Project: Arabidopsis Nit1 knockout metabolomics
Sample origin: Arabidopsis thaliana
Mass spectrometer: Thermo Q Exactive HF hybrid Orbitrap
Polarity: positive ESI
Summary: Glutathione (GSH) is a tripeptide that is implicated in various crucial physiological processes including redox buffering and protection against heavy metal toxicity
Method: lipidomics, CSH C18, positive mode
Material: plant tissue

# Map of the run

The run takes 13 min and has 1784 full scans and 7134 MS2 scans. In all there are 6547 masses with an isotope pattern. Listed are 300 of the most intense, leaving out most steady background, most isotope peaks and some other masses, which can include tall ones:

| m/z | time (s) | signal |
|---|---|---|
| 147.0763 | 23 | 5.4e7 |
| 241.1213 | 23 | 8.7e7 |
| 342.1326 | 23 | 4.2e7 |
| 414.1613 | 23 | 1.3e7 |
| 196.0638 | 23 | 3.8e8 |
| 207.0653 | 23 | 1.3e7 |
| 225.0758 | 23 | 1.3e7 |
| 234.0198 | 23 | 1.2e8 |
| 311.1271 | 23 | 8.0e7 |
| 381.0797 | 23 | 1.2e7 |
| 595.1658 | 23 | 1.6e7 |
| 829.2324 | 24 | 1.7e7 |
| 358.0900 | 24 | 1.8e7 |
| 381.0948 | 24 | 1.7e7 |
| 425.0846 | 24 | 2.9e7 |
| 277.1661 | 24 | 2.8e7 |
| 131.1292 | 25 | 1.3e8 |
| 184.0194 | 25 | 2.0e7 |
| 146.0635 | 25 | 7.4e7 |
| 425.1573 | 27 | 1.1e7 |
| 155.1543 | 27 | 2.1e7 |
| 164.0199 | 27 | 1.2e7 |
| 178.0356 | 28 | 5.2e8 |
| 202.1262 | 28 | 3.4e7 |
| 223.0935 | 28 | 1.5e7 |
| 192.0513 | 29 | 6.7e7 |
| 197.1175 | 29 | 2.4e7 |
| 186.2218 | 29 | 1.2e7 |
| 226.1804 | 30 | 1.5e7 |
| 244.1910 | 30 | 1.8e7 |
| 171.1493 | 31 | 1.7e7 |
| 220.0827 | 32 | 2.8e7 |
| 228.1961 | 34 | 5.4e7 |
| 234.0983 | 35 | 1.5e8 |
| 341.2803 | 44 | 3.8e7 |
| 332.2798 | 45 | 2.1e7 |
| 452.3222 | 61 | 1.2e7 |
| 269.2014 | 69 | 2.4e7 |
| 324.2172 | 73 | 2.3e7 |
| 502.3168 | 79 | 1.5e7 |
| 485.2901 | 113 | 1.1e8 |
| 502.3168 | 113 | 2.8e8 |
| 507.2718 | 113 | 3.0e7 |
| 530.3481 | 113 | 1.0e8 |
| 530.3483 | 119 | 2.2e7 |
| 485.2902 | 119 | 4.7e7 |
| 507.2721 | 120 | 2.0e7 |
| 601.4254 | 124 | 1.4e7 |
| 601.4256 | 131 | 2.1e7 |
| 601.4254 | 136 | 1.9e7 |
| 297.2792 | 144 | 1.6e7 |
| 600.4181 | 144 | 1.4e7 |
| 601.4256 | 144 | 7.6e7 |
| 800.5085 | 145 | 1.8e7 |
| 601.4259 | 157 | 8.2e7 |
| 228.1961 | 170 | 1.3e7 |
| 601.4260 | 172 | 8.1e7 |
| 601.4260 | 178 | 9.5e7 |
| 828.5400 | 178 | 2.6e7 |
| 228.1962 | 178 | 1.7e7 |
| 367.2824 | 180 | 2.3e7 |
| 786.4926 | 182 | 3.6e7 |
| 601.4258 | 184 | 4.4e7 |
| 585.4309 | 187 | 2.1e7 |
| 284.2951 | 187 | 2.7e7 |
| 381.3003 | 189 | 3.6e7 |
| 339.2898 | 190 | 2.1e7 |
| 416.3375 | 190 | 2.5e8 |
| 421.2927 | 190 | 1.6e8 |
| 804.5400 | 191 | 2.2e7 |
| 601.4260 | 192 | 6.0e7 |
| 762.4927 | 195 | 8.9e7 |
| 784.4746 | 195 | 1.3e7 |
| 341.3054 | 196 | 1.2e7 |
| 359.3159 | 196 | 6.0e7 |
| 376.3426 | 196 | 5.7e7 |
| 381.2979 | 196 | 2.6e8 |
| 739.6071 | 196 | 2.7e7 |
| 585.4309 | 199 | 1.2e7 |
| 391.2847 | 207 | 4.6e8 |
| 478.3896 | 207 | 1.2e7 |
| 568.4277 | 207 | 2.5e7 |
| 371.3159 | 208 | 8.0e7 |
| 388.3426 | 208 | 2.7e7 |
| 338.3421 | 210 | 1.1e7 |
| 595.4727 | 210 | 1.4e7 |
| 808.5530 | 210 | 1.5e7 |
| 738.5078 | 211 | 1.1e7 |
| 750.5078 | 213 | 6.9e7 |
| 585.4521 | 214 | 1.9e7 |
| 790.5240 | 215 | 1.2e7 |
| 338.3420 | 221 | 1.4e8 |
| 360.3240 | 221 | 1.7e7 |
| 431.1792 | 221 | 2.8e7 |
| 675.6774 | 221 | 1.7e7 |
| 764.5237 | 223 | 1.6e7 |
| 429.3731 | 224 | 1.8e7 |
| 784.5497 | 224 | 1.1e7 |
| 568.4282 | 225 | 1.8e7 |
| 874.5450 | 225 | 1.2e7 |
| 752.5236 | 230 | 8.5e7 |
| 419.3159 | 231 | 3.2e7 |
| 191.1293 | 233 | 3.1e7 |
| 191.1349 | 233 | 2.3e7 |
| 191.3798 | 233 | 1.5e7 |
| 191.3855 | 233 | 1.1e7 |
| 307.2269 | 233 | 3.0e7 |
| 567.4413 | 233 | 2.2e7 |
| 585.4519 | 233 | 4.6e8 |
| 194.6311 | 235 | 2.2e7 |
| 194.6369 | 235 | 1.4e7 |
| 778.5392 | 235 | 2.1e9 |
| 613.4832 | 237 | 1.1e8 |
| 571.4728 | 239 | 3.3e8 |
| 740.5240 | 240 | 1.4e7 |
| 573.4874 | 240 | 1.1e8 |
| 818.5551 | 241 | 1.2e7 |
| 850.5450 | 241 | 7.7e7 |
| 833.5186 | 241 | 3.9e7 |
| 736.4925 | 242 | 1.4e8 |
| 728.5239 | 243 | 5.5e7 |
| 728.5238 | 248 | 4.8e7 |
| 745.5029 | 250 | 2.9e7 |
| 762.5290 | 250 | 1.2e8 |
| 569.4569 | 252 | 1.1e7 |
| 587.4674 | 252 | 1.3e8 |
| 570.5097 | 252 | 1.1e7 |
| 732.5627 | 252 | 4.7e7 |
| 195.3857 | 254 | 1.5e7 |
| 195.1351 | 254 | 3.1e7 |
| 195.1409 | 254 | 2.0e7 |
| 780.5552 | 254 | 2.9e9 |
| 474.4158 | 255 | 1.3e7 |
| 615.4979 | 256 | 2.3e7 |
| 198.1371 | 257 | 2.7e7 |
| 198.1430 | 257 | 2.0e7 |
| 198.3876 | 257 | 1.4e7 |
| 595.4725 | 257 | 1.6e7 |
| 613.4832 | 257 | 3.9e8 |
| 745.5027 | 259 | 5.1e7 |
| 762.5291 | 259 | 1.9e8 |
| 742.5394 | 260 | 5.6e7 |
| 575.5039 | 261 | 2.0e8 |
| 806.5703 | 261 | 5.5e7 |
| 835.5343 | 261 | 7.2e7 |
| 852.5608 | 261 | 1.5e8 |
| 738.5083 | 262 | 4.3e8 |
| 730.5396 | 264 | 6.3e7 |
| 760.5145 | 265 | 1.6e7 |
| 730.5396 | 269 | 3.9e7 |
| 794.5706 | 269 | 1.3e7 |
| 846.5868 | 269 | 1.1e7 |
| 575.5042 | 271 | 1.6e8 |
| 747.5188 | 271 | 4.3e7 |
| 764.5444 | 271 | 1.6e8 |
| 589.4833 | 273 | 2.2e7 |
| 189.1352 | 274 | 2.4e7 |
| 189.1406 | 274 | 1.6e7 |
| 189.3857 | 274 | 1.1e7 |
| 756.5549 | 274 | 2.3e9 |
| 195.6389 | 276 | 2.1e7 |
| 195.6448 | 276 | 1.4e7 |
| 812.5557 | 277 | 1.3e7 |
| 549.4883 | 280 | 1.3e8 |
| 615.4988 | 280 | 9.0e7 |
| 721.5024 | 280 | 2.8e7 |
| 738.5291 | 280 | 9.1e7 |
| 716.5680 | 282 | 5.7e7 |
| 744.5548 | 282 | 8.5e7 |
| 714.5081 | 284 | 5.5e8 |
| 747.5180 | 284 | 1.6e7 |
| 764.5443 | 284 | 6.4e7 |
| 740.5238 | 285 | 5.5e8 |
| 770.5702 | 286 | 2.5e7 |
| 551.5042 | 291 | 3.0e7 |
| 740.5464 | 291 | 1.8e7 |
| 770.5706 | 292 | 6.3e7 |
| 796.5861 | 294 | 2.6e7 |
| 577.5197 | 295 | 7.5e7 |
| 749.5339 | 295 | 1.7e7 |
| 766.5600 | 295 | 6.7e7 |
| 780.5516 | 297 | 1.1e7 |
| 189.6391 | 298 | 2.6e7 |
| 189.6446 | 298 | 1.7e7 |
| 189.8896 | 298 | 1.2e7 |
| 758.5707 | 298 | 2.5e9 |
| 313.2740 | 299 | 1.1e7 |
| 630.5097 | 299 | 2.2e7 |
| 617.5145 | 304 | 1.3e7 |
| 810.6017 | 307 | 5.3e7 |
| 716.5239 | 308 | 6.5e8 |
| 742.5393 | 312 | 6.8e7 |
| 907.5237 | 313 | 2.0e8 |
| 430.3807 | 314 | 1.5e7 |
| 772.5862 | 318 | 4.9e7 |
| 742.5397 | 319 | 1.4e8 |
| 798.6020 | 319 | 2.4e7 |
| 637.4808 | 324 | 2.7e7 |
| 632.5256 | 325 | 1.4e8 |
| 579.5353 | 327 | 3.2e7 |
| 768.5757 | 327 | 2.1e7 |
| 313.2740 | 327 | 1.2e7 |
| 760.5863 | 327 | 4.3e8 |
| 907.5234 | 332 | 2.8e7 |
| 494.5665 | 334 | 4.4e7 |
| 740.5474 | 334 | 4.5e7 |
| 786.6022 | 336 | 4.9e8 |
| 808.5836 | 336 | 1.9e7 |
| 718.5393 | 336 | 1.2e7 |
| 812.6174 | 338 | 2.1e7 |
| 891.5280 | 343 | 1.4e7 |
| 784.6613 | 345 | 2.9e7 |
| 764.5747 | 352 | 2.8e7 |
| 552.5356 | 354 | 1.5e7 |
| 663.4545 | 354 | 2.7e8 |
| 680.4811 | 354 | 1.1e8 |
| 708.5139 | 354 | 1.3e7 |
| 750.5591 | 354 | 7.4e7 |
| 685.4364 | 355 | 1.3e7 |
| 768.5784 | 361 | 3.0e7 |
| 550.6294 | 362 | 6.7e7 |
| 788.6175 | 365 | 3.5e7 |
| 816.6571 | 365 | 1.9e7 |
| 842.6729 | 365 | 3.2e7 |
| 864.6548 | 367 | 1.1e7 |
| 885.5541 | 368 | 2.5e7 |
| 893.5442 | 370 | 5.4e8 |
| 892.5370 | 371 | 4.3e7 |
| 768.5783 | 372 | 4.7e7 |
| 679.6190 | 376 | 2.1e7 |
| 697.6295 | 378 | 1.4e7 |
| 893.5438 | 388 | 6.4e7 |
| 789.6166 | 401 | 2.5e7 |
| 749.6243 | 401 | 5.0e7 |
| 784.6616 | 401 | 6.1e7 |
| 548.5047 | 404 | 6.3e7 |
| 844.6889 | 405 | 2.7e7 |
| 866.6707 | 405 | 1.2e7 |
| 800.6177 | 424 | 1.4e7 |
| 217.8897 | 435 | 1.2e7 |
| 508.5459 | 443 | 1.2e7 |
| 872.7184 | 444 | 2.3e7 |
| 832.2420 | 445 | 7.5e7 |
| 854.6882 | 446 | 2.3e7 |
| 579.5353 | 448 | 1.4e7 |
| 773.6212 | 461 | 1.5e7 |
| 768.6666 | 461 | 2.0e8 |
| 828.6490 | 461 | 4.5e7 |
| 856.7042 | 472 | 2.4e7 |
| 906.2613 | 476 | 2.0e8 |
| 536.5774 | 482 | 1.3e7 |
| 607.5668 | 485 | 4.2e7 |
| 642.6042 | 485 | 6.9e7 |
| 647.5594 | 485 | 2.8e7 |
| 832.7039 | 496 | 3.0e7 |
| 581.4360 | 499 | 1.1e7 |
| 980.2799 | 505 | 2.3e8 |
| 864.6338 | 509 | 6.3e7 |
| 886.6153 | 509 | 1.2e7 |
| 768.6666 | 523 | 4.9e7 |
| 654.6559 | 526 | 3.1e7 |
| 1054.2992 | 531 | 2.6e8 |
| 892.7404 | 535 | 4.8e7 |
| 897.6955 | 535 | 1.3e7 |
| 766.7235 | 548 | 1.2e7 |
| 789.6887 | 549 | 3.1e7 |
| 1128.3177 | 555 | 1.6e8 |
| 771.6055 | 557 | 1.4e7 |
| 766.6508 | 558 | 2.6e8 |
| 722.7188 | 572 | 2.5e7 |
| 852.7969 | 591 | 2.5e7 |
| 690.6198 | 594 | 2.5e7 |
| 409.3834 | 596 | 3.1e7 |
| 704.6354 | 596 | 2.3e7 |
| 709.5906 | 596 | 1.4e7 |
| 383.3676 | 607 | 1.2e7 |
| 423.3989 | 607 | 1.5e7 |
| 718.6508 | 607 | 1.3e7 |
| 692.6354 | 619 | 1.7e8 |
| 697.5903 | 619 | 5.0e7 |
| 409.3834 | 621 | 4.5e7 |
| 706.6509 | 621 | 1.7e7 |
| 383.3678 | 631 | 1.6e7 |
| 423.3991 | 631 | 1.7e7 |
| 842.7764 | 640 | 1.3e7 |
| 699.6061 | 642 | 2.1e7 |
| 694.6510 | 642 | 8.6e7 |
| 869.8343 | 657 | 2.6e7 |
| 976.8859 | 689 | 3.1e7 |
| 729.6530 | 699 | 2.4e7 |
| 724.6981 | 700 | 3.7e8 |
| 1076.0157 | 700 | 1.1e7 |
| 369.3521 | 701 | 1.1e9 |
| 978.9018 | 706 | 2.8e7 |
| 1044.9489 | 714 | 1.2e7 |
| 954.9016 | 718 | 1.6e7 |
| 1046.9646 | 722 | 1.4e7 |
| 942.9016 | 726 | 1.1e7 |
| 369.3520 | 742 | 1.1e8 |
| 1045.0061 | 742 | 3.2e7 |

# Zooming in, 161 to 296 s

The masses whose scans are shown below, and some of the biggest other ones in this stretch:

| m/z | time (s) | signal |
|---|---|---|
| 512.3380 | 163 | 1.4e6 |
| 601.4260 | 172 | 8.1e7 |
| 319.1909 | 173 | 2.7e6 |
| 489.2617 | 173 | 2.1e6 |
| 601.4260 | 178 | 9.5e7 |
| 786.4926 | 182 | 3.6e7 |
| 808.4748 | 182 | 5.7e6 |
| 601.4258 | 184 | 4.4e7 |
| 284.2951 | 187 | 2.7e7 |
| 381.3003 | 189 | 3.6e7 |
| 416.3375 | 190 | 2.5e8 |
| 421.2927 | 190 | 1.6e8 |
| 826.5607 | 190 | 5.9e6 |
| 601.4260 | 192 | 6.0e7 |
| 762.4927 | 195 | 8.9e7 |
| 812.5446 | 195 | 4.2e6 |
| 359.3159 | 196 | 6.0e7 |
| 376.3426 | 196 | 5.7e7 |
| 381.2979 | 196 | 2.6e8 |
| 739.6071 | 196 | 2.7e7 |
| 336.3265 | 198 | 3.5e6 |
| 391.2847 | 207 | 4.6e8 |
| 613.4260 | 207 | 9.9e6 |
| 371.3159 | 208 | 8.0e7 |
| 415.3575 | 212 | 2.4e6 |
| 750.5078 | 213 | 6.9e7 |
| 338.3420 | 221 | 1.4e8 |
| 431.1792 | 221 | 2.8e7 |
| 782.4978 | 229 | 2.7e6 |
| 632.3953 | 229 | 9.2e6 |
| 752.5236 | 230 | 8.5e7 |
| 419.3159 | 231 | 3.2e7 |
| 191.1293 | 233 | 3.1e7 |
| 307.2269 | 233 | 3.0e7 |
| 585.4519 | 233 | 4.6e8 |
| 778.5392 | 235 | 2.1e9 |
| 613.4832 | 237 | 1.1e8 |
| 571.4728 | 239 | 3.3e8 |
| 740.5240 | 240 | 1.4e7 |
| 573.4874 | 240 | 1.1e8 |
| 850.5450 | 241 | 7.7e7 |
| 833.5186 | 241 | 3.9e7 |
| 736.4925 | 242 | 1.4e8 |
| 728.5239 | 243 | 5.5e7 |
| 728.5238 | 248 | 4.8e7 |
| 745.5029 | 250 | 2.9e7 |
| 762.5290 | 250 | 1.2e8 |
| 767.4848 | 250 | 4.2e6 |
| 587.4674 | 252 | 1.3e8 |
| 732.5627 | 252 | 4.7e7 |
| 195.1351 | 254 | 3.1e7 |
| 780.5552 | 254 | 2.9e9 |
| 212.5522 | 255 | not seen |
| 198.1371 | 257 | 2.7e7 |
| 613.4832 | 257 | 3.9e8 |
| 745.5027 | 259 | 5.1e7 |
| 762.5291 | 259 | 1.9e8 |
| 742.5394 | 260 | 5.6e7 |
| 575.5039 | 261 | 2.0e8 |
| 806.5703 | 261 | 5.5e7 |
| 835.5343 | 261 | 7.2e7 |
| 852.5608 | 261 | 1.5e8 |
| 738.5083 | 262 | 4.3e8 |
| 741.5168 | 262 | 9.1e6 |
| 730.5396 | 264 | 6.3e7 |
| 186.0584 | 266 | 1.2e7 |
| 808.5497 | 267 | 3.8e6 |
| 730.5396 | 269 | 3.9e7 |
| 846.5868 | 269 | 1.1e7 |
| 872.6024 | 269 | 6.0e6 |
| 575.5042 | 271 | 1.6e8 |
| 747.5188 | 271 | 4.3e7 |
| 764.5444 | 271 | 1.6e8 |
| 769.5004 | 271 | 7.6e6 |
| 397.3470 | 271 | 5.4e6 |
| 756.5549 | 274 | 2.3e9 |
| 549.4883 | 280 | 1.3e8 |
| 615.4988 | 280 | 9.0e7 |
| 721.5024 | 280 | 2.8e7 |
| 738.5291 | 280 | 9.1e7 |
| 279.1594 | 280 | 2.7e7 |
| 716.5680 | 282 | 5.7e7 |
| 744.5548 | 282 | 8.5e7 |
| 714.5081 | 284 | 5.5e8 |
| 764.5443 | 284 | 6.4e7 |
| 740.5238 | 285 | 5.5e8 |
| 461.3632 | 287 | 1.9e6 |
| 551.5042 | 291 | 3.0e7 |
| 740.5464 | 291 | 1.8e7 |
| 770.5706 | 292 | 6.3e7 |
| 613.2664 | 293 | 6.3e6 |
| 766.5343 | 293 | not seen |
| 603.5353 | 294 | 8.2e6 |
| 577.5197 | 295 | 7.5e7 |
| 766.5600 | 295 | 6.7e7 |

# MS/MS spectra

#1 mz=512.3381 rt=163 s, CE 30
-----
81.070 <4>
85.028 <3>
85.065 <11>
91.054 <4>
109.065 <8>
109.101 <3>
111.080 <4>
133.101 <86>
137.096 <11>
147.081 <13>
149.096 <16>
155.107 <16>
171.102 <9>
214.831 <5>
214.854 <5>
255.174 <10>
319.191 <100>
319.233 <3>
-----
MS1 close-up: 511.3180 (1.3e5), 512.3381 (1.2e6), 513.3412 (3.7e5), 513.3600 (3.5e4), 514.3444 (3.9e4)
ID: Tentative formulas, best first: C31H46NO5+ 0.84. Assuming C31H46NO5+: assigned product ions: 319.191 C19H27O4+, 255.174 C18H23O+, 171.102 C9H15O3+, 155.107 C9H15O2+, 149.096 C10H13O+, 147.081 C10H11O+, 137.096 C9H13O+, 133.101 C10H13+, 109.065 C7H9O+, 91.054 C7H7+, 85.065 C5H9O+. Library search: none.

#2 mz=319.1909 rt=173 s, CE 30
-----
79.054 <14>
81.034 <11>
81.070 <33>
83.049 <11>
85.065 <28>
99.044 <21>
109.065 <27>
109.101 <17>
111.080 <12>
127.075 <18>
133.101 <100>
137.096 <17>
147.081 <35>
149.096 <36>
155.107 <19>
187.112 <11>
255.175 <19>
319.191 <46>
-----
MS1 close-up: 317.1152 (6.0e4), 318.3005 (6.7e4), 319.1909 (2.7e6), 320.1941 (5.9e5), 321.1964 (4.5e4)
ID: Composition C19H27O4+; not identified further.
Peak assignments:
  319.191 = precursor
  255.175 = C18H23O+ (loss of CH2O2 + H2O)
  187.112 = C13H15O+
  155.107 = C9H15O2+
  149.096 = C10H13O+
  147.081 = C10H11O+
  137.096 = C9H13O+
  133.101 = C10H13+
  127.075 = C7H11O2+
  111.080 = C7H11O+
  109.101 = C8H13+
  109.065 = C7H9O+
  99.044 = C5H7O2+
  85.065 = C5H9O+
  83.049 = C5H7O+
  81.070 = C6H9+
  81.034 = C5H5O+
  79.054 = C6H7+

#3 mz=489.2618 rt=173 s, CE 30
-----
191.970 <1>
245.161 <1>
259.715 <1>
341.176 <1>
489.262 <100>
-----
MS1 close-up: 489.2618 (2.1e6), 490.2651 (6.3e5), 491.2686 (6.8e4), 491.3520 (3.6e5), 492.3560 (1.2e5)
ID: Composition C29H38NaO5+; not identified further. Another ion of the same compound would help confirm this.

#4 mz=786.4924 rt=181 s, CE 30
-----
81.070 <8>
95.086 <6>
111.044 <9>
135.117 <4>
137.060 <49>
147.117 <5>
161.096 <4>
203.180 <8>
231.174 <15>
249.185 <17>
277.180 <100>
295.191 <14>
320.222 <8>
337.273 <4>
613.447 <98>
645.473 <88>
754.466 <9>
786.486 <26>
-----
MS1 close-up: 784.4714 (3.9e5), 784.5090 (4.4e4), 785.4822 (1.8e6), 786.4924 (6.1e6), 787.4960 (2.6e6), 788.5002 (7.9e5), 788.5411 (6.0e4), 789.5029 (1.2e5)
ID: Composition C41H73NO11P+; not identified further. Another ion of the same compound would help confirm this.
Peak assignments:
  786.486 = precursor
  754.466 = C40H69NO10P+ (loss of CH4O)
  645.473 = C39H65O7+
  613.447 = C38H61O6+
  320.222 = C19H30NO3+
  295.191 = C17H27O4+
  277.180 = C17H25O3+
  249.185 = C16H25O2+
  231.174 = C16H23O+
  203.180 = C15H23+
  147.117 = C11H15+
  137.060 = C8H9O2+
  111.044 = C6H7O2+
  95.086 = C7H11+
  81.070 = C6H9+

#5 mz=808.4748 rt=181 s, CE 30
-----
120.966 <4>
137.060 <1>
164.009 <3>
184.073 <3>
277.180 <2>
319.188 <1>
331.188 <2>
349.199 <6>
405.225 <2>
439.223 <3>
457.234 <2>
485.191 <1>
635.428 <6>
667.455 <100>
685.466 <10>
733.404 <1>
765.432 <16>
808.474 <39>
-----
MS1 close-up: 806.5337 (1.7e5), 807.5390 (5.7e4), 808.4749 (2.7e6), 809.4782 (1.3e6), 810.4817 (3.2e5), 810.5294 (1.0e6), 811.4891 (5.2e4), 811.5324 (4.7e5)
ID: Probably PE 36:5;O3, C41H72NO11P, as [M+Na]+.
Peak assignments:
  808.474 = precursor
  765.432 = C39H67NaO11P+ (loss of C2H5N)
  667.455 = C39H64NaO7+
  349.199 = C18H30NaO5+

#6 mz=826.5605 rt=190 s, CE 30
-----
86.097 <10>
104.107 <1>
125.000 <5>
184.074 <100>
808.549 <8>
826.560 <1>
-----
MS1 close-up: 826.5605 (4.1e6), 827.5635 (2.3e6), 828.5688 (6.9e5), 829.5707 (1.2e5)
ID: Composition C45H81NO10P+; not identified further.
Peak assignments:
  826.560 = precursor
  808.549 = C45H79NO9P+ (loss of H2O)
  184.074 = C5H15NO4P+
  125.000 = C2H6O4P+
  86.097 = C5H12N+
Candidates for C45H80NO10P [M+H]+, with the chance of each:
  CCCCCCCCCCCCCCCCC(=O)OC(COC(=O)CCCC=CCC1C=CC(=O)C1C=CC(O)CCCCC)COP(=O)([O-])OCC[N+](C)(C)C 0.11
  CCCCCCCCCCCCCCCCC(=O)OCC(COP(=O)([O-])OCC[N+](C)(C)C)OC(=O)CCCC=CCC1C=CC(=O)C1C=CC(O)CCCCC 0.07
  not listed 0.82

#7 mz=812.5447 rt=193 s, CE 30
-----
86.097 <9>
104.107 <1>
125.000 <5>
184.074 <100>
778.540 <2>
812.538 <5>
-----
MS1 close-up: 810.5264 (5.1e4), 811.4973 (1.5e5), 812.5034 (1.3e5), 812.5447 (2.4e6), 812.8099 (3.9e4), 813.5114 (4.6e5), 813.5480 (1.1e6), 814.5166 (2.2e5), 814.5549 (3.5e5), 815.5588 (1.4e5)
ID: Composition C44H79NO10P+; not identified further.
Peak assignments:
  812.538 = precursor
  184.074 = C5H15NO4P+
  125.000 = C2H6O4P+
  86.097 = C5H12N+

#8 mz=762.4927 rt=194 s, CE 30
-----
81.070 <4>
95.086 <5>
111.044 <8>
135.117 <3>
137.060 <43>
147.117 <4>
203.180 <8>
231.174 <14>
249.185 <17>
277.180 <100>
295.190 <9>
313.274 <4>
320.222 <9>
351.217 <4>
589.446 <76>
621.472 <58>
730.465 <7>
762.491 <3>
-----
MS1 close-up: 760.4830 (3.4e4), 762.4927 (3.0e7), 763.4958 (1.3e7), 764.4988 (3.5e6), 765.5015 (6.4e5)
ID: Composition C39H73NO11P+; not identified further. Another ion of the same compound would help confirm this.
Peak assignments:
  762.491 = precursor
  730.465 = C38H69NO10P+ (loss of CH4O)
  621.472 = C37H65O7+
  589.446 = C36H61O6+
  320.222 = C19H30NO3+
  313.274 = C19H37O3+
  295.190 = C17H27O4+
  277.180 = C17H25O3+
  249.185 = C16H25O2+
  231.174 = C16H23O+
  203.180 = C15H23+
  137.060 = C8H9O2+
  111.044 = C6H7O2+
  95.086 = C7H11+
  81.070 = C6H9+

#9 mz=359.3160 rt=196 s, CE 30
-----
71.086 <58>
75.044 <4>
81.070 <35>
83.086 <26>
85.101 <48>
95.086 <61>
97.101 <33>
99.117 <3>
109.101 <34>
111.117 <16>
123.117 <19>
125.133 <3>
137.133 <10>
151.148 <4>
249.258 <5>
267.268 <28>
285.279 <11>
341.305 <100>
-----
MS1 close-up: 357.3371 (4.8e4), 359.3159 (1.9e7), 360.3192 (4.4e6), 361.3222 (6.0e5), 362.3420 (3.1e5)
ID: Level 3: C21H42O4 | [M+H]+ | MG 18:0 or isomer. The spectrum gives chain length, not branching or attachment site.
Peak assignments:
  341.305 = C21H41O3+ (loss of H2O)
  285.279 = C18H37O2+ (loss of C3H6O2)
  267.268 = C18H35O+ (loss of C3H8O3)
  249.258 = C18H33+
  151.148 = C11H19+
  137.133 = C10H17+
  125.133 = C9H17+
  123.117 = C9H15+
  111.117 = C8H15+
  109.101 = C8H13+
  99.117 = C7H15+
  97.101 = C7H13+
  95.086 = C7H11+
  85.101 = C6H13+
  83.086 = C6H11+
  81.070 = C6H9+
  75.044 = C3H7O2+
  71.086 = C5H11+

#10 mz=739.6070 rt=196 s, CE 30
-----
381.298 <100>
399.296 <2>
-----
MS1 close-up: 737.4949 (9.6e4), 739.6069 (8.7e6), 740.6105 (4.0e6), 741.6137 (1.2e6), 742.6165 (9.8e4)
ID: Comes out with scan 9, and together they fit one molecule, C21H42O4, as [M+H]+ there and [2M+Na]+ here. So this ion is probably C42H84NaO8+.
Peak assignments:
  381.298 = C21H42NaO4+

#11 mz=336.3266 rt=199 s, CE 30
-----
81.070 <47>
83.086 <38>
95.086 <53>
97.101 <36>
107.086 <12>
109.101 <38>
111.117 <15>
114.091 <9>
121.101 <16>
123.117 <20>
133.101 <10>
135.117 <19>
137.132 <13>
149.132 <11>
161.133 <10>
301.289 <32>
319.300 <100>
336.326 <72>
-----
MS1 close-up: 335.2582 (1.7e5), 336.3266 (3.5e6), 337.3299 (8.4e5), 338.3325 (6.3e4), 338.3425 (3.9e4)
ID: Composition C22H42NO+; not identified further.
Peak assignments:
  336.326 = precursor
  319.300 = C22H39O+ (loss of NH3)
  301.289 = C22H37+ (loss of H2O + NH3)
  161.133 = C12H17+
  149.132 = C11H17+
  137.132 = C10H17+
  135.117 = C10H15+
  133.101 = C10H13+
  123.117 = C9H15+
  121.101 = C9H13+
  114.091 = C6H12NO+
  111.117 = C8H15+
  109.101 = C8H13+
  107.086 = C8H11+
  97.101 = C7H13+
  95.086 = C7H11+
  83.086 = C6H11+
  81.070 = C6H9+

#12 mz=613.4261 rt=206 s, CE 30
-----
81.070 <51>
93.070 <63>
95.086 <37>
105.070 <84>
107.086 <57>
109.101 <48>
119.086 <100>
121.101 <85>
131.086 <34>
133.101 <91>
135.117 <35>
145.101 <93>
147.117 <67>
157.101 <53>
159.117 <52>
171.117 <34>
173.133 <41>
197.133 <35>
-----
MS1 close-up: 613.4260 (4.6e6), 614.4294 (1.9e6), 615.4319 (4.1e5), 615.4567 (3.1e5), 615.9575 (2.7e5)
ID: Tentative composition C41H57O4+.
Peak assignments:
  197.133 = C15H17+
  173.133 = C13H17+
  171.117 = C13H15+
  159.117 = C12H15+
  157.101 = C12H13+
  147.117 = C11H15+
  145.101 = C11H13+
  135.117 = C10H15+
  133.101 = C10H13+
  131.086 = C10H11+
  121.101 = C9H13+
  119.086 = C9H11+
  109.101 = C8H13+
  107.086 = C8H11+
  105.070 = C8H9+
  95.086 = C7H11+
  93.070 = C7H9+
  81.070 = C6H9+

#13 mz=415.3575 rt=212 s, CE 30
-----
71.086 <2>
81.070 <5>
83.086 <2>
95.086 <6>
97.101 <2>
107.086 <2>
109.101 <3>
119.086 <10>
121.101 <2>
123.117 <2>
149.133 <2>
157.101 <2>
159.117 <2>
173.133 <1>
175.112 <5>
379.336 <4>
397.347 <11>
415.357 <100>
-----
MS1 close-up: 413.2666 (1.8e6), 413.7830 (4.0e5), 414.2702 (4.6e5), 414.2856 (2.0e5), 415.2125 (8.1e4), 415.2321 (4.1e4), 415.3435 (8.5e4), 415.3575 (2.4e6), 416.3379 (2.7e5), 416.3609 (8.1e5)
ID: Likely formula C28H46O2 ([M+H]+, ion C28H47O2+).
Peak assignments:
  415.357 = precursor
  397.347 = C28H45O+ (loss of H2O)
  379.336 = C28H43+ (loss of 2 H2O)
  175.112 = C12H15O+
  173.133 = C13H17+
  159.117 = C12H15+
  157.101 = C12H13+
  149.133 = C11H17+
  123.117 = C9H15+
  121.101 = C9H13+
  119.086 = C9H11+
  109.101 = C8H13+
  107.086 = C8H11+
  97.101 = C7H13+
  95.086 = C7H11+
  83.086 = C6H11+
  81.070 = C6H9+
  71.086 = C5H11+
Candidates for C28H46O2 [M+H]+, with the chance of each:
  7-Ketocampesterol, CC(C)C(C)CCC(C)C1CCC2C3C(=O)C=C4CC(O)CCC4(C)C3CCC12C 0.12
  CC(C)C(C)CCC(C)C1CCC2C3C(C=O)=C4CC(O)CCC4(C)C3CCC12C 0.10
  5a-Campestan-3,6-dion, CC(C)C(C)CCC(C)C1CCC2C3CC(=O)C4CC(=O)CCC4(C)C3CCC12C 0.04
  CCC(CCCC1CCC2C3C(=O)C=C4CC(O)CCC4(C)C3CCC12C)C(C)C 0.04
  CC(CCCC(C)(C)C)C1CCC2C3C(=O)C=C4CC(O)CCC4(C)C3CCC12C 0.03
  not listed 0.67

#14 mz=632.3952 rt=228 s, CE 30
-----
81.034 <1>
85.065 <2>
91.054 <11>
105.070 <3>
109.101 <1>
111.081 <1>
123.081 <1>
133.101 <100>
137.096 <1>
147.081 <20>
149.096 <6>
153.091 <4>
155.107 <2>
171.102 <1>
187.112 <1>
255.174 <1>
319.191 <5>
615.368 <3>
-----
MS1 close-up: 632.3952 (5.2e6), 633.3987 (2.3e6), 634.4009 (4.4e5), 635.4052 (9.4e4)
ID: Level 4: C39H54NO6+.
Peak assignments:
  319.191 = C19H27O4+
  149.096 = C10H13O+
  147.081 = C10H11O+
  133.101 = C10H13+
  91.054 = C7H7+

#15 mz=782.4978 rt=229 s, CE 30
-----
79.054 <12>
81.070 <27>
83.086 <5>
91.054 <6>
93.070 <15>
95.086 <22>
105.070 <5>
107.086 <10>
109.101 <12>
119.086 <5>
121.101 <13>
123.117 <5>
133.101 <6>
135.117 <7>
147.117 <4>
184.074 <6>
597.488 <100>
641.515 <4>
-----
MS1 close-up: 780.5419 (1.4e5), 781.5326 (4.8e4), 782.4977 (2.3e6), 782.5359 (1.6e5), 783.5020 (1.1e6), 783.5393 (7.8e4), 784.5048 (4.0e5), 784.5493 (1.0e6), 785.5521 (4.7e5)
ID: phosphatidylserine; PS 36:5; C42H72NO10P; [M+H]+. Only the total of carbons and double bonds is known.
Peak assignments:
  641.515 = C41H69O5+
  597.488 = C39H65O4+
  147.117 = C11H15+
  135.117 = C10H15+
  133.101 = C10H13+
  123.117 = C9H15+
  121.101 = C9H13+
  119.086 = C9H11+
  109.101 = C8H13+
  107.086 = C8H11+
  105.070 = C8H9+
  95.086 = C7H11+
  93.070 = C7H9+
  91.054 = C7H7+
  83.086 = C6H11+
  81.070 = C6H9+
  79.054 = C6H7+

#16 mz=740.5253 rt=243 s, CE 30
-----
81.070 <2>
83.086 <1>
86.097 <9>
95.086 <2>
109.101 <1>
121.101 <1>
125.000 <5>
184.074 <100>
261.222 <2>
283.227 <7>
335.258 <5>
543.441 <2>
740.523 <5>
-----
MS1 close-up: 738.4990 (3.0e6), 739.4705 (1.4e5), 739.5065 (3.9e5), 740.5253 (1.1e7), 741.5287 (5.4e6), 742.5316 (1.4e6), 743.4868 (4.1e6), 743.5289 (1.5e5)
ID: Composition C41H75NO8P+; not identified further.
Peak assignments:
  740.523 = precursor
  335.258 = C21H35O3+
  283.227 = C17H31O3+
  184.074 = C5H15NO4P+
  125.000 = C2H6O4P+
  86.097 = C5H12N+

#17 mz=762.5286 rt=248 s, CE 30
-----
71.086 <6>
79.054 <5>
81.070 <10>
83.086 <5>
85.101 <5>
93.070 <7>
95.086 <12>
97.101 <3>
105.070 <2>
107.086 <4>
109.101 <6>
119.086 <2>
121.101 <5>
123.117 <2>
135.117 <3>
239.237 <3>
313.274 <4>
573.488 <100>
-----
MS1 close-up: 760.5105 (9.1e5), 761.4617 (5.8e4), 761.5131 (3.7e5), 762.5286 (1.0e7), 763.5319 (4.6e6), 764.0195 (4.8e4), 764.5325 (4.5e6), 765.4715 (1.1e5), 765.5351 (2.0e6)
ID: phosphatidylglycerol (or its isomer BMP); PG 34:3; C40H73O10P; [M+NH4]+.
Peak assignments:
  573.488 = C37H65O4+
  313.274 = C19H37O3+
  121.101 = C9H13+
  109.101 = C8H13+
  107.086 = C8H11+
  95.086 = C7H11+
  93.070 = C7H9+
  85.101 = C6H13+
  83.086 = C6H11+
  81.070 = C6H9+
  79.054 = C6H7+
  71.086 = C5H11+

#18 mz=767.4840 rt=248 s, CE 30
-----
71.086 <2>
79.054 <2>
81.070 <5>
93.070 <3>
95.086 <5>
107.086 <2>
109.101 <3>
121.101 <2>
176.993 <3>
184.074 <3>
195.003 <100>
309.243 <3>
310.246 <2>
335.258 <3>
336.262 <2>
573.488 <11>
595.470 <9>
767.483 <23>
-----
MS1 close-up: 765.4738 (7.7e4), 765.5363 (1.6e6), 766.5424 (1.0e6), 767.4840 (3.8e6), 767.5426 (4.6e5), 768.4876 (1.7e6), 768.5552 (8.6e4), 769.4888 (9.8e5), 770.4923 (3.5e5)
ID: Comes out with scan 17, and the two masses fit one molecule, C40H73O10P, as [M+NH4]+ there and [M+Na]+ here. The ion is then C40H73NaO10P+.
Peak assignments:
  767.483 = precursor
  573.488 = C37H65O4+
  195.003 = C3H9NaO6P+
  95.086 = C7H11+
  81.070 = C6H9+

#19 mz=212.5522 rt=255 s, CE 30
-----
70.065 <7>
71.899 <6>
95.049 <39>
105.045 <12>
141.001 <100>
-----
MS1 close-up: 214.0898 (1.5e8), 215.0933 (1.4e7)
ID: No confident formula. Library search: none.

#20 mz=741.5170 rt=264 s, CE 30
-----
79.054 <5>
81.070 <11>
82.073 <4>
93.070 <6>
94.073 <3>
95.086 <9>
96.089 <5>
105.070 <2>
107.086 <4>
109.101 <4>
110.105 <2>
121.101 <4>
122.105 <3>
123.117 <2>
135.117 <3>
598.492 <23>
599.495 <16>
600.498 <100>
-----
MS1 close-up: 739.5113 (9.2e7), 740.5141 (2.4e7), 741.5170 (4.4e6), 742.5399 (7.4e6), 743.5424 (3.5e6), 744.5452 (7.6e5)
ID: Mass differences fit C2H8NO4P to 600.498. Low-mass fragments fit 95.086 C7H11+, 93.070 C7H9+, 81.070 C6H9+, 79.054 C6H7+. No confident formula. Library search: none.

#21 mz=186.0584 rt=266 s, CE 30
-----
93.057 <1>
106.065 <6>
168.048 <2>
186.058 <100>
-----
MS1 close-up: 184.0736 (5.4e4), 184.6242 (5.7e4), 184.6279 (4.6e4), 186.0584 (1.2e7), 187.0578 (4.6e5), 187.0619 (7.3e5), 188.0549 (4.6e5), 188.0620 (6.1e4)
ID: Tentative composition C8H12NO2S+. This spectrum alone may not be enough to confirm it.
Peak assignments:
  186.058 = precursor
  168.048 = C8H10NOS+ (loss of H2O)
  106.065 = C7H8N+ (loss of CH4O2S)
  93.057 = C6H7N+•

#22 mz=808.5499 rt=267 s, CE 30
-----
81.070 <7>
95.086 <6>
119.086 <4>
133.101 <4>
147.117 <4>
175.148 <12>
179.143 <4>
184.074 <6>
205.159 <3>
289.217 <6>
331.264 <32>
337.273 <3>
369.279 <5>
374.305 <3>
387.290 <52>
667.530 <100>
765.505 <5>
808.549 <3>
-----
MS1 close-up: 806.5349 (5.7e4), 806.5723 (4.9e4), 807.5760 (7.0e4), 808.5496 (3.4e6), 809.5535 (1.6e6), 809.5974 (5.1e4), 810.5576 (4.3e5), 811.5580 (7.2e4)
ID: Tentative composition C45H79NO9P+. Class: Glycerophospholipids.
Peak assignments:
  808.549 = precursor
  765.505 = C43H74O9P+ (loss of C2H5N)
  667.530 = C43H71O5+
  387.290 = C25H39O3+
  369.279 = C25H37O2+
  331.264 = C22H35O2+
  289.217 = C19H29O2+
  184.074 = C5H15NO4P+
  175.148 = C13H19+
  147.117 = C11H15+
  133.101 = C10H13+
  95.086 = C7H11+
  81.070 = C6H9+

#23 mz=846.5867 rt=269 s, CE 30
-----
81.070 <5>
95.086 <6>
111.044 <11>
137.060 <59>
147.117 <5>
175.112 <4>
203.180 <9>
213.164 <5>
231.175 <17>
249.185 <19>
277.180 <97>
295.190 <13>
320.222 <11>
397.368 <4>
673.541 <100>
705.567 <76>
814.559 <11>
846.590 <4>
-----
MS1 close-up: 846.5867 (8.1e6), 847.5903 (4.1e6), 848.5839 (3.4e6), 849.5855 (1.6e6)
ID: Mass differences fit CH4O to 814.559, C2H8NO4P to 705.567. Low-mass fragments fit 137.060 C8H9O2+, 111.044 C6H7O2+, 95.086 C7H11+, 81.070 C6H9+. No confident formula. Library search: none.

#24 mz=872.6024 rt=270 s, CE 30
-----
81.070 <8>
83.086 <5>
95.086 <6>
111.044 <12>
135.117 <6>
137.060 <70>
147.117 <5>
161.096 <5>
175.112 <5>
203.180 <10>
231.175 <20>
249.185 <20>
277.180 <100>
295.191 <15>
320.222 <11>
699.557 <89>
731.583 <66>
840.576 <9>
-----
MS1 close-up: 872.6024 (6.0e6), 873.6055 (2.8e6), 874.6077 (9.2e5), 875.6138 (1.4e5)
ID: Tentative composition C47H87NO11P+.
Peak assignments:
  840.576 = C46H83NO10P+ (loss of CH4O)
  731.583 = C45H79O7+
  699.557 = C44H75O6+
  320.222 = C19H30NO3+
  295.191 = C17H27O4+
  277.180 = C17H25O3+
  249.185 = C16H25O2+
  231.175 = C16H23O+
  203.180 = C15H23+
  175.112 = C12H15O+
  161.096 = C11H13O+
  147.117 = C11H15+
  137.060 = C8H9O2+
  135.117 = C10H15+
  111.044 = C6H7O2+
  95.086 = C7H11+
  83.086 = C6H11+
  81.070 = C6H9+
Candidates for C47H86NO11P [M+H]+, with the chance of each:
  CCCCCCCCC=CCCCCCCCCCCCCCC(=O)OCC(COP(=O)(O)OCCN)OC(=O)CC=CCC1C(O)CC(O)C1C=CC(O)CCCCC 0.19
  CCCCCCCCC=CCCCCCCCCCCCCCC(=O)OC(COC(=O)CC=CCC1C(O)CC(O)C1C=CC(O)CCCCC)COP(=O)(O)OCCN 0.06
  CCCCCC=CCC(O)C(O)CCCCCCCC(=O)OC(COC(=O)CCCCCCCCCCCCc1oc(CCCCC)c(C)c1C)COP(=O)(O)OCCN 0.05
  not listed 0.70

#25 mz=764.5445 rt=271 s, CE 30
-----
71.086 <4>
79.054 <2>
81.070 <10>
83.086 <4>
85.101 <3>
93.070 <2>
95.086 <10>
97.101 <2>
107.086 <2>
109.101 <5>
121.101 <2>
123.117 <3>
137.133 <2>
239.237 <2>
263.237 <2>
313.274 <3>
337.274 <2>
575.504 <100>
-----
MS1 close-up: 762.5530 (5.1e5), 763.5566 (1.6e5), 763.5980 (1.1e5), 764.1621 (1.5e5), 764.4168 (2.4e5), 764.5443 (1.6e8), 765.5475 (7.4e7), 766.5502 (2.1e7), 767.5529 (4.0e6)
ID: PG 34:2, C40H75O10P, [M+NH4]+; phosphatidylglycerol (or its isomer BMP) by its class-specific fragments.
Peak assignments:
  575.504 = C37H67O4+
  109.101 = C8H13+
  95.086 = C7H11+
  81.070 = C6H9+

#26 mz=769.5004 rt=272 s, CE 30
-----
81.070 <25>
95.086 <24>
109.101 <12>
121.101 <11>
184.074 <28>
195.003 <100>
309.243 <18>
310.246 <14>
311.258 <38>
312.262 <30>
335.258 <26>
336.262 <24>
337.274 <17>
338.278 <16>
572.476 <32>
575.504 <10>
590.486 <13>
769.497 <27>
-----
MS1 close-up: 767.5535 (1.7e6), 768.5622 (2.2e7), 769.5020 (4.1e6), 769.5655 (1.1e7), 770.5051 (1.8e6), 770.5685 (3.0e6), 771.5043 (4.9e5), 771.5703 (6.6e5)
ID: Comes out with scan 25, and together they fit one molecule, C40H75O10P, as [M+NH4]+ there and [M+Na]+ here. That would make the ion C40H75NaO10P+.
Peak assignments:
  769.497 = precursor
  575.504 = C37H67O4+
  337.274 = C21H37O3+
  335.258 = C21H35O3+
  311.258 = C19H35O3+
  309.243 = C19H33O3+
  195.003 = C3H9NaO6P+
  121.101 = C9H13+
  109.101 = C8H13+
  95.086 = C7H11+
  81.070 = C6H9+

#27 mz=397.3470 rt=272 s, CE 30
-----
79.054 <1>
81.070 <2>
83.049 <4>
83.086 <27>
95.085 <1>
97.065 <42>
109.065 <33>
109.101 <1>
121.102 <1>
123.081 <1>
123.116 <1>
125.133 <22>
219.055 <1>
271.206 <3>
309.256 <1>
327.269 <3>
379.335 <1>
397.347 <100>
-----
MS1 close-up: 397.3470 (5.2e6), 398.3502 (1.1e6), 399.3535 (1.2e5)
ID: Composition C28H45O+; not identified further.
Peak assignments:
  397.347 = precursor
  327.269 = C23H35O+ (loss of C5H10)
  271.206 = C19H27O+
  125.133 = C9H17+
  109.065 = C7H9O+
  97.065 = C6H9O+
  83.086 = C6H11+
  83.049 = C5H7O+
  81.070 = C6H9+

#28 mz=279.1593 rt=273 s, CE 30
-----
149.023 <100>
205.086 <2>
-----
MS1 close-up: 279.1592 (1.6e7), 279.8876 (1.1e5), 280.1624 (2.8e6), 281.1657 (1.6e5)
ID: [M+H]+ of C16H22O4; a weak lead is Dibutyl phthalate, CCCCOC(=O)c1ccccc1C(=O)OCCCC or something close to it. Class: Benzene and substituted derivatives.
Peak assignments:
  149.023 = C8H5O3+
Candidates for C16H22O4 [M+H]+, with the chance of each:
  Dibutyl phthalate, CCCCOC(=O)c1ccccc1C(=O)OCCCC 0.48
  Diisobutyl phthalate, CC(C)COC(=O)c1ccccc1C(=O)OCC(C)C 0.07
  Octyl hydrogen phthalate, CCCCCCCCOC(=O)c1ccccc1C(=O)O 0.06
  Butyl isobutyl phthalate, CCCCOC(=O)c1ccccc1C(=O)OCC(C)C 0.03
  not listed 0.36

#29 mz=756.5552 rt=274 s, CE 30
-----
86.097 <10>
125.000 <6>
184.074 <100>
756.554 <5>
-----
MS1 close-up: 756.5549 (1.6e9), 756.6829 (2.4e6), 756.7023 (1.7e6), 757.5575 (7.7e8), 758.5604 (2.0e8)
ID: Likely formula C42H78NO8P ([M+H]+, ion C42H79NO8P+). Class: Glycerophospholipids.
Peak assignments:
  756.554 = precursor
  184.074 = C5H15NO4P+
  125.000 = C2H6O4P+
  86.097 = C5H12N+

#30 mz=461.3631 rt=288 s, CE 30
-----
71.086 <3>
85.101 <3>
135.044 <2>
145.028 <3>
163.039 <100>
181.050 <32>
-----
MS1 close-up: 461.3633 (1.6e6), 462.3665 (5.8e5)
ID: Composition C29H49O4+; not identified further.
Peak assignments:
  181.050 = C9H9O4+
  163.039 = C9H7O3+

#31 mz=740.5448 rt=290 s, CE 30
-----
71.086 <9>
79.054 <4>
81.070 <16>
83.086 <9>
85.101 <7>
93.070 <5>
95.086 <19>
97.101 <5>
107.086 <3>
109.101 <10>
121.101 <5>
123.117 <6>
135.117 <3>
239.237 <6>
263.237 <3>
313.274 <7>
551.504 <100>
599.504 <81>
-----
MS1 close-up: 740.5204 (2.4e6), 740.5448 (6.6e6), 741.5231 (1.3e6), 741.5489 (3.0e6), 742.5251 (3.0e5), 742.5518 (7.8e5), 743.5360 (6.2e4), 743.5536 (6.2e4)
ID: Composition C38H79NO10P+; not identified further. Class: Glycerophospholipids. Another ion of the same compound would help confirm this.
Peak assignments:
  551.504 = C35H67O4+
  313.274 = C19H37O3+
  239.237 = C16H31O+
  123.117 = C9H15+
  121.101 = C9H13+
  109.101 = C8H13+
  97.101 = C7H13+
  95.086 = C7H11+
  93.070 = C7H9+
  85.101 = C6H13+
  83.086 = C6H11+
  81.070 = C6H9+
  79.054 = C6H7+
  71.086 = C5H11+

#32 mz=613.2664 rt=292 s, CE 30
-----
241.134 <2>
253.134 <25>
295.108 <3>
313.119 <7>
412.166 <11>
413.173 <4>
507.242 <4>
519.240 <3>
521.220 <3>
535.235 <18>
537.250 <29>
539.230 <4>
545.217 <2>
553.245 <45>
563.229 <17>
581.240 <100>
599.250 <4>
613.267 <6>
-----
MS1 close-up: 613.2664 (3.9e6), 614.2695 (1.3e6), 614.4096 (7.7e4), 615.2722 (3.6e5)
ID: Likely formula C34H36N4O7 ([M+H]+, ion C34H37N4O7+).
Peak assignments:
  613.267 = precursor
  599.250 = C33H35N4O7+ (loss of CH2)
  581.240 = C33H33N4O6+ (loss of CH4O)
  563.229 = C33H31N4O5+
  553.245 = C32H33N4O5+ (loss of C2H4O2)
  537.250 = C32H33N4O4+ (loss of C2H4O3)
  535.235 = C32H31N4O4+ (loss of C2H6O3)
  412.166 = C25H22N3O3+
  313.119 = C17H17N2O4+
  253.134 = C16H17N2O+

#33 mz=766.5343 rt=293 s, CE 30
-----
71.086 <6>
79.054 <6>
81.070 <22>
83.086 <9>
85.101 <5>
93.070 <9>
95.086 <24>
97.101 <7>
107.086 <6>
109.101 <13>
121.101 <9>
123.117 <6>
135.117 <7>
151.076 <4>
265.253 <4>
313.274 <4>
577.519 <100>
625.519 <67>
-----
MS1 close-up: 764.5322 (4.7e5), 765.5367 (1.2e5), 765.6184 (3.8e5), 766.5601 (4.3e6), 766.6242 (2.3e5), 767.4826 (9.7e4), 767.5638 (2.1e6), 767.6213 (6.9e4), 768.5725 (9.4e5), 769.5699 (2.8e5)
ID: Tentative composition C41H78NNaO8P+.
Peak assignments:
  577.519 = C37H69O4+
  313.274 = C19H37O3+
  265.253 = C18H33O+
  135.117 = C10H15+
  123.117 = C9H15+
  121.101 = C9H13+
  109.101 = C8H13+
  107.086 = C8H11+
  97.101 = C7H13+
  95.086 = C7H11+
  93.070 = C7H9+
  85.101 = C6H13+
  83.086 = C6H11+
  81.070 = C6H9+
  79.054 = C6H7+
  71.086 = C5H11+

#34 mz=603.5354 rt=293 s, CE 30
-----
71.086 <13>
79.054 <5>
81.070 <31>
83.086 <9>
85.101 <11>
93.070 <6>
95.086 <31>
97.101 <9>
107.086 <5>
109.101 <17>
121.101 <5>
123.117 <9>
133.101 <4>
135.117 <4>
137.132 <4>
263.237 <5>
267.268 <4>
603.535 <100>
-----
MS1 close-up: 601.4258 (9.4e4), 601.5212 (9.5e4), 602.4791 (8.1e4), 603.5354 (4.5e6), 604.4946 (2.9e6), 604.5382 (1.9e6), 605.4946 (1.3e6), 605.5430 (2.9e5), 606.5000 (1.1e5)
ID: Composition C39H71O4+; not identified further.
Peak assignments:
  603.535 = precursor
  267.268 = C18H35O+
  263.237 = C18H31O+
  137.132 = C10H17+
  135.117 = C10H15+
  133.101 = C10H13+
  123.117 = C9H15+
  121.101 = C9H13+
  109.101 = C8H13+
  107.086 = C8H11+
  97.101 = C7H13+
  95.086 = C7H11+
  93.070 = C7H9+
  85.101 = C6H13+
  83.086 = C6H11+
  81.070 = C6H9+
  79.054 = C6H7+
  71.086 = C5H11+

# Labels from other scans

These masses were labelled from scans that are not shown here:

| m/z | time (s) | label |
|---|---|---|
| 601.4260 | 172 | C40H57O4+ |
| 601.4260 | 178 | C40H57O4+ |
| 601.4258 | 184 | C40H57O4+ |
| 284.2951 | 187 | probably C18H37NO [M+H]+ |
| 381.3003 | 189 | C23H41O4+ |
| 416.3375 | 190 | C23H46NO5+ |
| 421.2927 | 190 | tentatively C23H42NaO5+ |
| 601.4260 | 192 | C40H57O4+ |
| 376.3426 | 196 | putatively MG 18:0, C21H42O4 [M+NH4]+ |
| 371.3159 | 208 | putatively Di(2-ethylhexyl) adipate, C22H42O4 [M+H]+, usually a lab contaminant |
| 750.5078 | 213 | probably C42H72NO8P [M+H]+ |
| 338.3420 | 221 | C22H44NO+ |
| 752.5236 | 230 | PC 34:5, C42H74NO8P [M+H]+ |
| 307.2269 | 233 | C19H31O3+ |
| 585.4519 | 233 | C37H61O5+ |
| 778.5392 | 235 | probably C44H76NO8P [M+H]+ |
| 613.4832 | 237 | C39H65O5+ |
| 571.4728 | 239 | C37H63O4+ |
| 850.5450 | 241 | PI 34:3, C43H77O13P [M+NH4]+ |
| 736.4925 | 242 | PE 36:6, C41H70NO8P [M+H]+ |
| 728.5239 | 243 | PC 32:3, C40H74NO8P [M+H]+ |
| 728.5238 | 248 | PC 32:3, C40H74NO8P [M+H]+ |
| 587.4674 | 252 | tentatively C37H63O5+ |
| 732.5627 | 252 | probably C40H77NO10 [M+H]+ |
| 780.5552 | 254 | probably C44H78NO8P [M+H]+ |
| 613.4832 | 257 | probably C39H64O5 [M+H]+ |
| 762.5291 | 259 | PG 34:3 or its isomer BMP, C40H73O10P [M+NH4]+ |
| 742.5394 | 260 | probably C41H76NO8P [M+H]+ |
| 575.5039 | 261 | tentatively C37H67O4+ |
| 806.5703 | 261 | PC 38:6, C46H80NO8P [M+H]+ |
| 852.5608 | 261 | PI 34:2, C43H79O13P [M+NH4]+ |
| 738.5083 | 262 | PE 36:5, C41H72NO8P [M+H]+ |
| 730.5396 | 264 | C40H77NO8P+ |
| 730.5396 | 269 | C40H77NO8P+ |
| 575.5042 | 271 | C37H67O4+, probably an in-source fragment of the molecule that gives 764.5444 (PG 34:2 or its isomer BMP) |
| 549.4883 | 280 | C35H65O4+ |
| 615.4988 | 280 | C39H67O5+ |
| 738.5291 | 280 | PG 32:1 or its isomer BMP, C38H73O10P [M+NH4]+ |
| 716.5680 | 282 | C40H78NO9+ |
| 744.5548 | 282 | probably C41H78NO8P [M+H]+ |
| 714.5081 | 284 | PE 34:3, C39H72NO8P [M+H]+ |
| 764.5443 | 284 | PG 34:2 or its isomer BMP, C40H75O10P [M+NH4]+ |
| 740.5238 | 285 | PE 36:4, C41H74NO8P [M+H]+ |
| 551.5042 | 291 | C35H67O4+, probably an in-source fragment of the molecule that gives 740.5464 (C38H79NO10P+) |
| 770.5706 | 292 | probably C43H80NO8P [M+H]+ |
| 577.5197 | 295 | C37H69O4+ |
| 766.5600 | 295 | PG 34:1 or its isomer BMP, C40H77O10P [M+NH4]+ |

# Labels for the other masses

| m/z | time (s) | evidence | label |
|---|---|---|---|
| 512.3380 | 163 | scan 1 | unknown |
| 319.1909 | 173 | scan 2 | C19H27O4+ |
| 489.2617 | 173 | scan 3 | probably C29H38NaO5+ |
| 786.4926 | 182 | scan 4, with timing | probably [M+H]+ of the molecule that gives 808.4748 (likely PE 36:5;O3) |
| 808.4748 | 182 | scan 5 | likely PE 36:5;O3, C41H72NO11P [M+Na]+ |
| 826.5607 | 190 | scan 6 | C45H81NO10P+ |
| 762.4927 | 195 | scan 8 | probably C39H73NO11P+ |
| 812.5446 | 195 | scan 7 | C44H79NO10P+ |
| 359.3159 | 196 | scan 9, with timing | probably [M+H]+ of the molecule that gives 376.3426 (putatively MG 18:0) |
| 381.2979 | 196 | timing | probably [M+Na]+ of the molecule that gives 376.3426 (putatively MG 18:0) |
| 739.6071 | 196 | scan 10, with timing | probably [2M+Na]+ of the molecule that gives 376.3426 (putatively MG 18:0) |
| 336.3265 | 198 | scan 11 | C22H42NO+ |
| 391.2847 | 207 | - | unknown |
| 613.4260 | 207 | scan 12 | tentatively C41H57O4+ |
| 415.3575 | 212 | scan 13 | probably C28H46O2 [M+H]+ |
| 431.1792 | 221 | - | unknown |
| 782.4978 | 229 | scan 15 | PS 36:5, C42H72NO10P [M+H]+ |
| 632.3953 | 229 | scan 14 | C39H54NO6+ |
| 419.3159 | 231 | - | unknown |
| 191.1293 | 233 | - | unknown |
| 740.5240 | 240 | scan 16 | C41H75NO8P+ |
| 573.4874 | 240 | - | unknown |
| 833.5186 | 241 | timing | probably [M+H]+ of the molecule that gives 850.5450 (PI 34:3) |
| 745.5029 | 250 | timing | probably [M+H]+ of the molecule that gives 762.5290 (PG 34:3 or its isomer BMP) |
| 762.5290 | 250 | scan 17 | PG 34:3 or its isomer BMP, C40H73O10P [M+NH4]+ |
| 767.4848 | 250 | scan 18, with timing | probably [M+Na]+ of the molecule that gives 762.5290 (PG 34:3 or its isomer BMP) |
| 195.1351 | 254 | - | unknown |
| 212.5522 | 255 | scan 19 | unknown |
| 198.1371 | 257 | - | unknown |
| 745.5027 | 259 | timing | probably [M+H]+ of the molecule that gives 762.5291 (PG 34:3 or its isomer BMP) |
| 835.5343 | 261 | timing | probably [M+H]+ of the molecule that gives 852.5608 (PI 34:2) |
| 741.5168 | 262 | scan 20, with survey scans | probably an isotope peak of 738.5083 |
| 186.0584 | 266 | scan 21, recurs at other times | tentatively C8H12NO2S+ (perhaps background, or a peak's tail) |
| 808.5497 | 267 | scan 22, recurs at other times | tentatively C45H79NO9P+ (perhaps background, or a peak's tail) |
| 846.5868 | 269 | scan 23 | unknown |
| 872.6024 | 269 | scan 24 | tentatively C47H87NO11P+ |
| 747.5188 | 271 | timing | probably [M+H]+ of the molecule that gives 764.5444 (PG 34:2 or its isomer BMP) |
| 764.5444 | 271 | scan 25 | PG 34:2 or its isomer BMP, C40H75O10P [M+NH4]+ |
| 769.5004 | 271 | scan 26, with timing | probably [M+Na]+ of the molecule that gives 764.5444 (PG 34:2 or its isomer BMP) |
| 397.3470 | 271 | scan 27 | C28H45O+ |
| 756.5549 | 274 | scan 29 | probably C42H78NO8P [M+H]+ |
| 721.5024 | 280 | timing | probably [M+H]+ of the molecule that gives 738.5291 (PG 32:1 or its isomer BMP) |
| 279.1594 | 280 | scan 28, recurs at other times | tentatively Dibutyl phthalate or an isomer, C16H22O4 [M+H]+, usually a lab contaminant (perhaps background, or a peak's tail) |
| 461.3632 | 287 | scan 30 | C29H49O4+ |
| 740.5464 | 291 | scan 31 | probably C38H79NO10P+ |
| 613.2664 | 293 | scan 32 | probably C34H36N4O7 [M+H]+ |
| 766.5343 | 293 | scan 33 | tentatively C41H78NNaO8P+ (not in the survey scan, so doubtful) |
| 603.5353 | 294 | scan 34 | C39H71O4+ |

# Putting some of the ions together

- At 182 s, 2 masses probably come from one molecule, likely PE 36:5;O3 (C41H72NO11P): 808.4748 [M+Na]+ and 786.4926 [M+H]+.
- At 196 s, 4 masses probably come from one molecule, putatively MG 18:0 (C21H42O4): 376.3426 [M+NH4]+, 359.3159 [M+H]+, 381.2979 [M+Na]+ and 739.6071 [2M+Na]+.
- At 241 s, 2 masses probably come from one molecule, PI 34:3 (C43H77O13P): 850.5450 [M+NH4]+ and 833.5186 [M+H]+.
- At 250 s, 3 masses probably come from one molecule, PG 34:3 or its isomer BMP (C40H73O10P): 762.5290 [M+NH4]+, 745.5029 [M+H]+ and 767.4848 [M+Na]+.
- At 259 s, 2 masses probably come from one molecule, PG 34:3 or its isomer BMP (C40H73O10P): 762.5291 [M+NH4]+ and 745.5027 [M+H]+.
- At 261 s, 2 masses probably come from one molecule, PI 34:2 (C43H79O13P): 852.5608 [M+NH4]+ and 835.5343 [M+H]+.
- At 271 s, 4 masses probably come from one molecule, PG 34:2 or its isomer BMP (C40H75O10P): 764.5444 [M+NH4]+, 747.5188 [M+H]+, 769.5004 [M+Na]+ and 575.5042 fragment.
- At 280 s, 2 masses probably come from one molecule, PG 32:1 or its isomer BMP (C38H73O10P): 738.5291 [M+NH4]+ and 721.5024 [M+H]+.